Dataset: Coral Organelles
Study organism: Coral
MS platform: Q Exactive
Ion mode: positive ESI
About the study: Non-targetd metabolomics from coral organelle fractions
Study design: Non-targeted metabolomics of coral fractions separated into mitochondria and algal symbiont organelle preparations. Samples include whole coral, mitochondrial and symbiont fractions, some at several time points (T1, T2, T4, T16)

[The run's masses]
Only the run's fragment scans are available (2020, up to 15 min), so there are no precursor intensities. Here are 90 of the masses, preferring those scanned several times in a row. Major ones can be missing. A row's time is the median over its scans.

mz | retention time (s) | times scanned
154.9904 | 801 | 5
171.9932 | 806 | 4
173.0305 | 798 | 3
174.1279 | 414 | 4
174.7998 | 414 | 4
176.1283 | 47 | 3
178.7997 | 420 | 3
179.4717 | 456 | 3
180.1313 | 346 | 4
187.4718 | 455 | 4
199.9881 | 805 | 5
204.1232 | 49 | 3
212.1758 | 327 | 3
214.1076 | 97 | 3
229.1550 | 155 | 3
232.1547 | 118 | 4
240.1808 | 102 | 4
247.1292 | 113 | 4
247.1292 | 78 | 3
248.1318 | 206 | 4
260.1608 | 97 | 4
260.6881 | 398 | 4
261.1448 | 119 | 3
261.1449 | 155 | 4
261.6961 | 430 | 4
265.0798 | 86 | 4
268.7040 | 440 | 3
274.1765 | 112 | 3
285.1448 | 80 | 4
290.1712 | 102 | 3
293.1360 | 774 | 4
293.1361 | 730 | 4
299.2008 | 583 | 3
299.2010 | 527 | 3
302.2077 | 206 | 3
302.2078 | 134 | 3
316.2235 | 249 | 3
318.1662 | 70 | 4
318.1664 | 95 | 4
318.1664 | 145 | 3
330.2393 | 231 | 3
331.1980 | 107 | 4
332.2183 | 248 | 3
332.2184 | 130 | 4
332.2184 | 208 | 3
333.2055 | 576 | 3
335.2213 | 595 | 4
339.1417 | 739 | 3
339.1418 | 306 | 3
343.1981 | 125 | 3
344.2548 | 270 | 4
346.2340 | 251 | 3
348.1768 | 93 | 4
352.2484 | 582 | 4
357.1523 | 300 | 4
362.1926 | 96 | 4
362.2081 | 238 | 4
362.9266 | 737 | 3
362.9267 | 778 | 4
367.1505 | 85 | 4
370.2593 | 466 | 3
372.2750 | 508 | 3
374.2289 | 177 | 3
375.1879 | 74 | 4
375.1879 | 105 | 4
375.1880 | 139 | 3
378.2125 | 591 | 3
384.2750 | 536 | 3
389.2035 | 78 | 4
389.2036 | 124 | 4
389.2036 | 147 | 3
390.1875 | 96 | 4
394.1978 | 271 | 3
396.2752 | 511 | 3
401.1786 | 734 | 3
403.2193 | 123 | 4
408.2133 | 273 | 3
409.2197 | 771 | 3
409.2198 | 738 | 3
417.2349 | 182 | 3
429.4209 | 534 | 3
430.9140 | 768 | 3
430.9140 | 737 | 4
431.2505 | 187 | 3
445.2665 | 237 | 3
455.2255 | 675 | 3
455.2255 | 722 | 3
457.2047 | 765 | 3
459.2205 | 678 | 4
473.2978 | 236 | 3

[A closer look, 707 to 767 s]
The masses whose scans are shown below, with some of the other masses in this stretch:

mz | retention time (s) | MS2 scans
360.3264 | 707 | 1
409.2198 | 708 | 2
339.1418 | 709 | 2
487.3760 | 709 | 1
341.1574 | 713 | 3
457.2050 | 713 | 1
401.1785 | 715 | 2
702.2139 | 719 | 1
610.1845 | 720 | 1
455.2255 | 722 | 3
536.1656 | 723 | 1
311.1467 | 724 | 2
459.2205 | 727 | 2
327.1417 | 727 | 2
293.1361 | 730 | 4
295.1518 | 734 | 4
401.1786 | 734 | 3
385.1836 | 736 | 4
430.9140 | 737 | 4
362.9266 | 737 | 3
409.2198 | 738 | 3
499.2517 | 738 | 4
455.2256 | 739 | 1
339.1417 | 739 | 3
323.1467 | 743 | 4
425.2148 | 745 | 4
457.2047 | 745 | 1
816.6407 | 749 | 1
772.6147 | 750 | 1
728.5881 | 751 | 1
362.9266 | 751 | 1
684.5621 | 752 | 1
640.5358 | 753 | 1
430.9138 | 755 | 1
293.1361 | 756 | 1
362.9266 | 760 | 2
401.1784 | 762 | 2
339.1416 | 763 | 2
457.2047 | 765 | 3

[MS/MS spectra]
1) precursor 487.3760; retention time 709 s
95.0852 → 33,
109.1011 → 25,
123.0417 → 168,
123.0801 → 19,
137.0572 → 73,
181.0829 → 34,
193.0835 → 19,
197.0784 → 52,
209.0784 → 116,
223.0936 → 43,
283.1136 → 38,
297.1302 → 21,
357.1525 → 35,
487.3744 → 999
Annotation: Tentative composition C29H52NaO4+. This ion alone may not settle the call.
Peak assignments: 95.0852: C7H11+; 109.1011: C8H13+; 123.0417: C5H8NaO2+; 123.0801: C8H11O+; 137.0572: C6H10NaO2+; 181.0829: C8H14NaO3+; 193.0835: C9H14NaO3+; 197.0784: C8H14NaO4+; 209.0784: C9H14NaO4+; 223.0936: C10H16NaO4+; 487.3744: C29H52NaO4+ (precursor)

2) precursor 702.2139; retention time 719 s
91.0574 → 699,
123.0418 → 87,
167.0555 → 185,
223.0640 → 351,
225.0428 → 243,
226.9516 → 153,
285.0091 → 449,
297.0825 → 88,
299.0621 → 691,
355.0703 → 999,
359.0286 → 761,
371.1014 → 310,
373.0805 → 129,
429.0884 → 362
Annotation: Reads as siloxane background ion.

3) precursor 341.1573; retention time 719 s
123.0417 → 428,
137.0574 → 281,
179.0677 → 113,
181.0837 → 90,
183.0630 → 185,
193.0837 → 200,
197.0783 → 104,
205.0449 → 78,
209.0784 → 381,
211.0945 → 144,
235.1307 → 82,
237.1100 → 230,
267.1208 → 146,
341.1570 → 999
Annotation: Likely formula C15H26O7 ([M+Na]+, ion C15H26NaO7+).
Peak assignments: 123.0417: C5H8NaO2+; 137.0574: C6H10NaO2+; 179.0677: C8H12NaO3+ loss of C7H14O4; 181.0837: C8H14NaO3+ loss of C7H12O4; 183.0630: C7H12NaO4+ loss of C8H14O3; 193.0837: C9H14NaO3+ loss of C6H12O4; 197.0783: C8H14NaO4+ loss of C7H12O3; 209.0784: C9H14NaO4+ loss of C6H12O3; 211.0945: C9H16NaO4+ loss of C6H10O3; 235.1307: C12H20NaO3+ loss of C3H6O4; 237.1100: C11H18NaO4+ loss of C4H8O3; 267.1208: C12H20NaO5+ loss of C3H6O2; 341.1570: C15H26NaO7+ (precursor)

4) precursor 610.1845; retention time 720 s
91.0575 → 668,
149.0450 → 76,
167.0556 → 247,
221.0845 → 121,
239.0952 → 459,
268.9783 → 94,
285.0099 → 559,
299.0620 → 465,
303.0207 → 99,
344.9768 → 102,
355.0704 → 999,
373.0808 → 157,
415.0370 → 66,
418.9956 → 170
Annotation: Reads as siloxane background ion.

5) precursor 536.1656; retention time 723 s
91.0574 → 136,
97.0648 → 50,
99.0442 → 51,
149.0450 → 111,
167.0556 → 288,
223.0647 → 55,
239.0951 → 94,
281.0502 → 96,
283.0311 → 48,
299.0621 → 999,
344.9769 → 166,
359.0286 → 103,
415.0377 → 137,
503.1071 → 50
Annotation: Reads as siloxane background ion.

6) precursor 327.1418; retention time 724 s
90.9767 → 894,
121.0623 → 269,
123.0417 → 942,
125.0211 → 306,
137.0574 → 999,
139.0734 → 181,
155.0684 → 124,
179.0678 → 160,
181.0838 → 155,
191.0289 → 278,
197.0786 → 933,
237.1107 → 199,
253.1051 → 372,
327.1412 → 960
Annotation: Likely formula C14H24O7 ([M+Na]+, ion C14H24NaO7+).
Peak assignments: 121.0623: C6H10NaO+; 123.0417: C5H8NaO2+; 125.0211: C4H6NaO3+; 137.0574: C6H10NaO2+ loss of C8H14O5; 139.0734: C6H12NaO2+ loss of C8H12O5; 155.0684: C6H12NaO3+ loss of C8H12O4; 179.0678: C8H12NaO3+ loss of C6H12O4; 181.0838: C8H14NaO3+ loss of C6H10O4; 197.0786: C8H14NaO4+ loss of C6H10O3; 237.1107: C11H18NaO4+ loss of C3H6O3; 253.1051: C11H18NaO5+ loss of C3H6O2; 327.1412: C14H24NaO7+ (precursor)

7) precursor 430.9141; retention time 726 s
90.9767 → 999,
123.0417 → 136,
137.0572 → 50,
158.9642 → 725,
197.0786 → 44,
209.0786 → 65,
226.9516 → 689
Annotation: Reads as salt cluster ion.

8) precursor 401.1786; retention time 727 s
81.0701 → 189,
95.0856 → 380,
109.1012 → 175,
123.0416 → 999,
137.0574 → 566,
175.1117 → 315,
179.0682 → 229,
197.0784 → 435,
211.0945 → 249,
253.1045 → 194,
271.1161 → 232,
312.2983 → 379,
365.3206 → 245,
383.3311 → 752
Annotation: Likely formula C17H30O9 ([M+Na]+, ion C17H30NaO9+). This scan alone may not settle the call.
Peak assignments: 81.0701: C6H9+; 95.0856: C7H11+; 109.1012: C8H13+; 123.0416: C5H8NaO2+; 137.0574: C6H10NaO2+; 175.1117: C12H15O+; 179.0682: C8H12NaO3+; 197.0784: C8H14NaO4+; 211.0945: C9H16NaO4+ loss of C8H14O5; 253.1045: C11H18NaO5+ loss of C6H12O4; 271.1161: C11H20NaO6+ loss of C6H10O3

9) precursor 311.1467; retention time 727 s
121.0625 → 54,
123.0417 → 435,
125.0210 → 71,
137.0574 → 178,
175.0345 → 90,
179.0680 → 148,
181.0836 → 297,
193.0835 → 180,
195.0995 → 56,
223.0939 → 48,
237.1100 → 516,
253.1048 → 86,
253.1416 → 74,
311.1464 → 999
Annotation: Likely formula C14H24O6 ([M+Na]+, ion C14H24NaO6+).
Peak assignments: 121.0625: C6H10NaO+ loss of C8H14O5; 123.0417: C5H8NaO2+ loss of C9H16O4; 125.0210: C4H6NaO3+ loss of C10H18O3; 137.0574: C6H10NaO2+ loss of C8H14O4; 179.0680: C8H12NaO3+ loss of C6H12O3; 181.0836: C8H14NaO3+ loss of C6H10O3; 193.0835: C9H14NaO3+ loss of C5H10O3; 195.0995: C9H16NaO3+ loss of C5H8O3; 223.0939: C10H16NaO4+ loss of C4H8O2; 237.1100: C11H18NaO4+ loss of C3H6O2; 253.1048: C11H18NaO5+ loss of C3H6O; 253.1416: C12H22NaO4+ loss of C2H2O2; 311.1464: C14H24NaO6+ (precursor)

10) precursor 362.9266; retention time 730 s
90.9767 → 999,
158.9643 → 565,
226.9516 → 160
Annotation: Reads as salt cluster ion.

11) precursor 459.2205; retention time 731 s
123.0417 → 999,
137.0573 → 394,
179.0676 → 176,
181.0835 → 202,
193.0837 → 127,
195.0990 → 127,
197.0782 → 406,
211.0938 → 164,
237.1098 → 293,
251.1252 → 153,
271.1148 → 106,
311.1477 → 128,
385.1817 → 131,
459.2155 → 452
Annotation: Reads as magnesium adduct ion (MgC16H38N3O8Cl+).

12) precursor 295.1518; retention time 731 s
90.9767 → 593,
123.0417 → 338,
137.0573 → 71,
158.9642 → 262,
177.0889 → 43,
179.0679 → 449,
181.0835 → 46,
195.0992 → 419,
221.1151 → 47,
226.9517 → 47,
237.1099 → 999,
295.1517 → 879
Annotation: Tentative composition C14H24NaO5+.
Peak assignments: 123.0417: C5H8NaO2+ loss of C9H16O3; 137.0573: C6H10NaO2+ loss of C8H14O3; 177.0889: C9H14NaO2+ loss of C5H10O3; 179.0679: C8H12NaO3+ loss of C6H12O2; 181.0835: C8H14NaO3+ loss of C6H10O2; 195.0992: C9H16NaO3+ loss of C5H8O2; 221.1151: C11H18NaO3+ loss of C3H6O2; 237.1099: C11H18NaO4+ loss of C3H6O; 295.1517: C14H24NaO5+ (precursor)

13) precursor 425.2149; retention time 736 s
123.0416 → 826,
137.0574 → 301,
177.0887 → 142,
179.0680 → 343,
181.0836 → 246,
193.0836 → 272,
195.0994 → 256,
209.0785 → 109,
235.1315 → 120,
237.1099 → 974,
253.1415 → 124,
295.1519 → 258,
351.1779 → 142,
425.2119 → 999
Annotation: Tentative formulas, best first: C20H34NaO8+ 0.25.

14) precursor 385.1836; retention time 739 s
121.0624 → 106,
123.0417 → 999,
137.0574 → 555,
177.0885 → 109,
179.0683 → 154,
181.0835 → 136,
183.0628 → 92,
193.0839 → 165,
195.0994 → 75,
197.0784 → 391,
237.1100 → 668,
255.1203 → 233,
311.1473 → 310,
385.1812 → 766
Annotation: Tentative formulas, best first: C17H30NaO8+ 0.27.

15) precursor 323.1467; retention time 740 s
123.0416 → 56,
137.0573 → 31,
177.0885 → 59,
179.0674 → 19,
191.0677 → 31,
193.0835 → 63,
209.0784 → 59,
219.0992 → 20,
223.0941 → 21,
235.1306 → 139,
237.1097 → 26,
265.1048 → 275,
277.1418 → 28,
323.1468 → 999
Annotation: Likely formula C15H24O6 ([M+Na]+, ion C15H24NaO6+).
Peak assignments: 123.0416: C5H8NaO2+; 137.0573: C6H10NaO2+ loss of C9H14O4; 177.0885: C9H14NaO2+ loss of C6H10O4; 179.0674: C8H12NaO3+ loss of C7H12O3; 191.0677: C9H12NaO3+ loss of C6H12O3; 193.0835: C9H14NaO3+ loss of C6H10O3; 209.0784: C9H14NaO4+ loss of C6H10O2; 219.0992: C11H16NaO3+ loss of C4H8O3; 223.0941: C10H16NaO4+ loss of C5H8O2; 235.1306: C12H20NaO3+ loss of C3H4O3; 237.1097: C11H18NaO4+ loss of C4H6O2; 265.1048: C12H18NaO5+ loss of C3H6O; 277.1418: C14H22NaO4+ loss of CH2O2; 323.1468: C15H24NaO6+ (precursor)

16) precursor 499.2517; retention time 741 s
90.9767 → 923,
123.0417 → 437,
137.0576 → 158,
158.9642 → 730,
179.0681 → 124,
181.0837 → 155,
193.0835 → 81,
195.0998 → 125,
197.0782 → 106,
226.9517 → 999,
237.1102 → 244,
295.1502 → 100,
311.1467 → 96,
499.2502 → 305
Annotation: Tentative composition C23H40NaO10+. Much of the strong signal is not assigned to this ion.

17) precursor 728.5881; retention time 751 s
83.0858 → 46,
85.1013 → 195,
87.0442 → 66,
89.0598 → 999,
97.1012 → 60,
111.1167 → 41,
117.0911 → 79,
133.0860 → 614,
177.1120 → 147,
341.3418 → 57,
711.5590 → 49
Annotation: Tentatively CCCCCCCCCCCCCCCCCCOCCOCCOCCOCCOCCOCCOCCOCCOCCOCCO or a related isomer (C38H78O11, [M+NH4]+). Likely class: Organooxygen compounds.
Peak assignments: 83.0858: C6H11+; 85.1013: C6H13+; 87.0442: C4H7O2+; 97.1012: C7H13+; 111.1167: C8H15+; 117.0911: C6H13O2+; 341.3418: C22H45O2+

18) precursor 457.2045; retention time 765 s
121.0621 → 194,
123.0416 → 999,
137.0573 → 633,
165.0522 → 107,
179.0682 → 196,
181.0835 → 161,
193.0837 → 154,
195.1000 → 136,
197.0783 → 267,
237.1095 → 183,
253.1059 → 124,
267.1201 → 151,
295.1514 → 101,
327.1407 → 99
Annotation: Likely formula C20H34O10 ([M+Na]+, ion C20H34NaO10+).
Peak assignments: 121.0621: C6H10NaO+; 123.0416: C5H8NaO2+; 137.0573: C6H10NaO2+; 165.0522: C7H10NaO3+; 179.0682: C8H12NaO3+; 181.0835: C8H14NaO3+; 193.0837: C9H14NaO3+; 195.1000: C9H16NaO3+; 197.0783: C8H14NaO4+; 237.1095: C11H18NaO4+; 253.1059: C11H18NaO5+; 267.1201: C12H20NaO5+ loss of C8H14O5; 295.1514: C14H24NaO5+ loss of C6H10O5; 327.1407: C14H24NaO7+ loss of C6H10O3

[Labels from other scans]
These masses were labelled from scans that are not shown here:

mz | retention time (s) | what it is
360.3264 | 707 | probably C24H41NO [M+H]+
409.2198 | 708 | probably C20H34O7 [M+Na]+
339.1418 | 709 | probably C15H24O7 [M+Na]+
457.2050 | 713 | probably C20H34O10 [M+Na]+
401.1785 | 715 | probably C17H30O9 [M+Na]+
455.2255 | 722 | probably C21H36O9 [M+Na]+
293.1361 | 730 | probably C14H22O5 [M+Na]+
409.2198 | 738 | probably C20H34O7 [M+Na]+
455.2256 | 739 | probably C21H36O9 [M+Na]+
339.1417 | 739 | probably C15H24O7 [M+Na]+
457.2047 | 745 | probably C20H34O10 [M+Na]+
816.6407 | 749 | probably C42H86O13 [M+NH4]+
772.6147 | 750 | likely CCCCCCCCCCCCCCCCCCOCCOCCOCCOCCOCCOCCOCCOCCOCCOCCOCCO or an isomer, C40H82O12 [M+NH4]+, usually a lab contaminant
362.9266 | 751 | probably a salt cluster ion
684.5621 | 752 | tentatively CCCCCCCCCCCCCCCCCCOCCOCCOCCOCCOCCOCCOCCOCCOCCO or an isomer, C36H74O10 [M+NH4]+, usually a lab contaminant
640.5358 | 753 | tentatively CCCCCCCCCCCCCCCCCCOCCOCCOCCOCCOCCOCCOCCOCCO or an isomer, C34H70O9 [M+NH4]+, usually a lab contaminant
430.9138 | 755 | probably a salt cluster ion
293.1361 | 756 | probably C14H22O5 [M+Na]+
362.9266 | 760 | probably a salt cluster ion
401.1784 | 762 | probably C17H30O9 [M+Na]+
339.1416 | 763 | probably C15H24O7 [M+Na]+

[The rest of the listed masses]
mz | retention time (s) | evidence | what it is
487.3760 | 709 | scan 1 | tentatively C29H52NaO4+
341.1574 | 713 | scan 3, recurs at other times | probably C15H26O7 [M+Na]+ (perhaps background, or a peak's tail)
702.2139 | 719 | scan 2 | probably a siloxane background ion
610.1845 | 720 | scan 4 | probably a siloxane background ion
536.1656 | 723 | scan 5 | probably a siloxane background ion
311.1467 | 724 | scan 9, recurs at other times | probably C14H24O6 [M+Na]+ (perhaps background, or a peak's tail)
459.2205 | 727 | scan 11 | probably a magnesium adduct ion
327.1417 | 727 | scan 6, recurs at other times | probably C14H24O7 [M+Na]+ (perhaps background, or a peak's tail)
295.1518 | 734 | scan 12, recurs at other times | tentatively C14H24NaO5+ (perhaps background, or a peak's tail)
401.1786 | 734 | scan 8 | probably C17H30O9 [M+Na]+
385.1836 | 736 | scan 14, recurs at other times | unassigned (perhaps background, or a peak's tail)
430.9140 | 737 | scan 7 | probably a salt cluster ion
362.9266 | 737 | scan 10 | probably a salt cluster ion
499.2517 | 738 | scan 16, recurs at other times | tentatively C23H40NaO10+ (the spectrum may be mixed) (perhaps background, or a peak's tail)
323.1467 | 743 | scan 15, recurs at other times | probably C15H24O6 [M+Na]+ (perhaps background, or a peak's tail)
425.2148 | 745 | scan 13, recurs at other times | unassigned (perhaps background, or a peak's tail)
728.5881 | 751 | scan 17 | tentatively CCCCCCCCCCCCCCCCCCOCCOCCOCCOCCOCCOCCOCCOCCOCCOCCO or an isomer, C38H78O11 [M+NH4]+, usually a lab contaminant
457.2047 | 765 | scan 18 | probably C20H34O10 [M+Na]+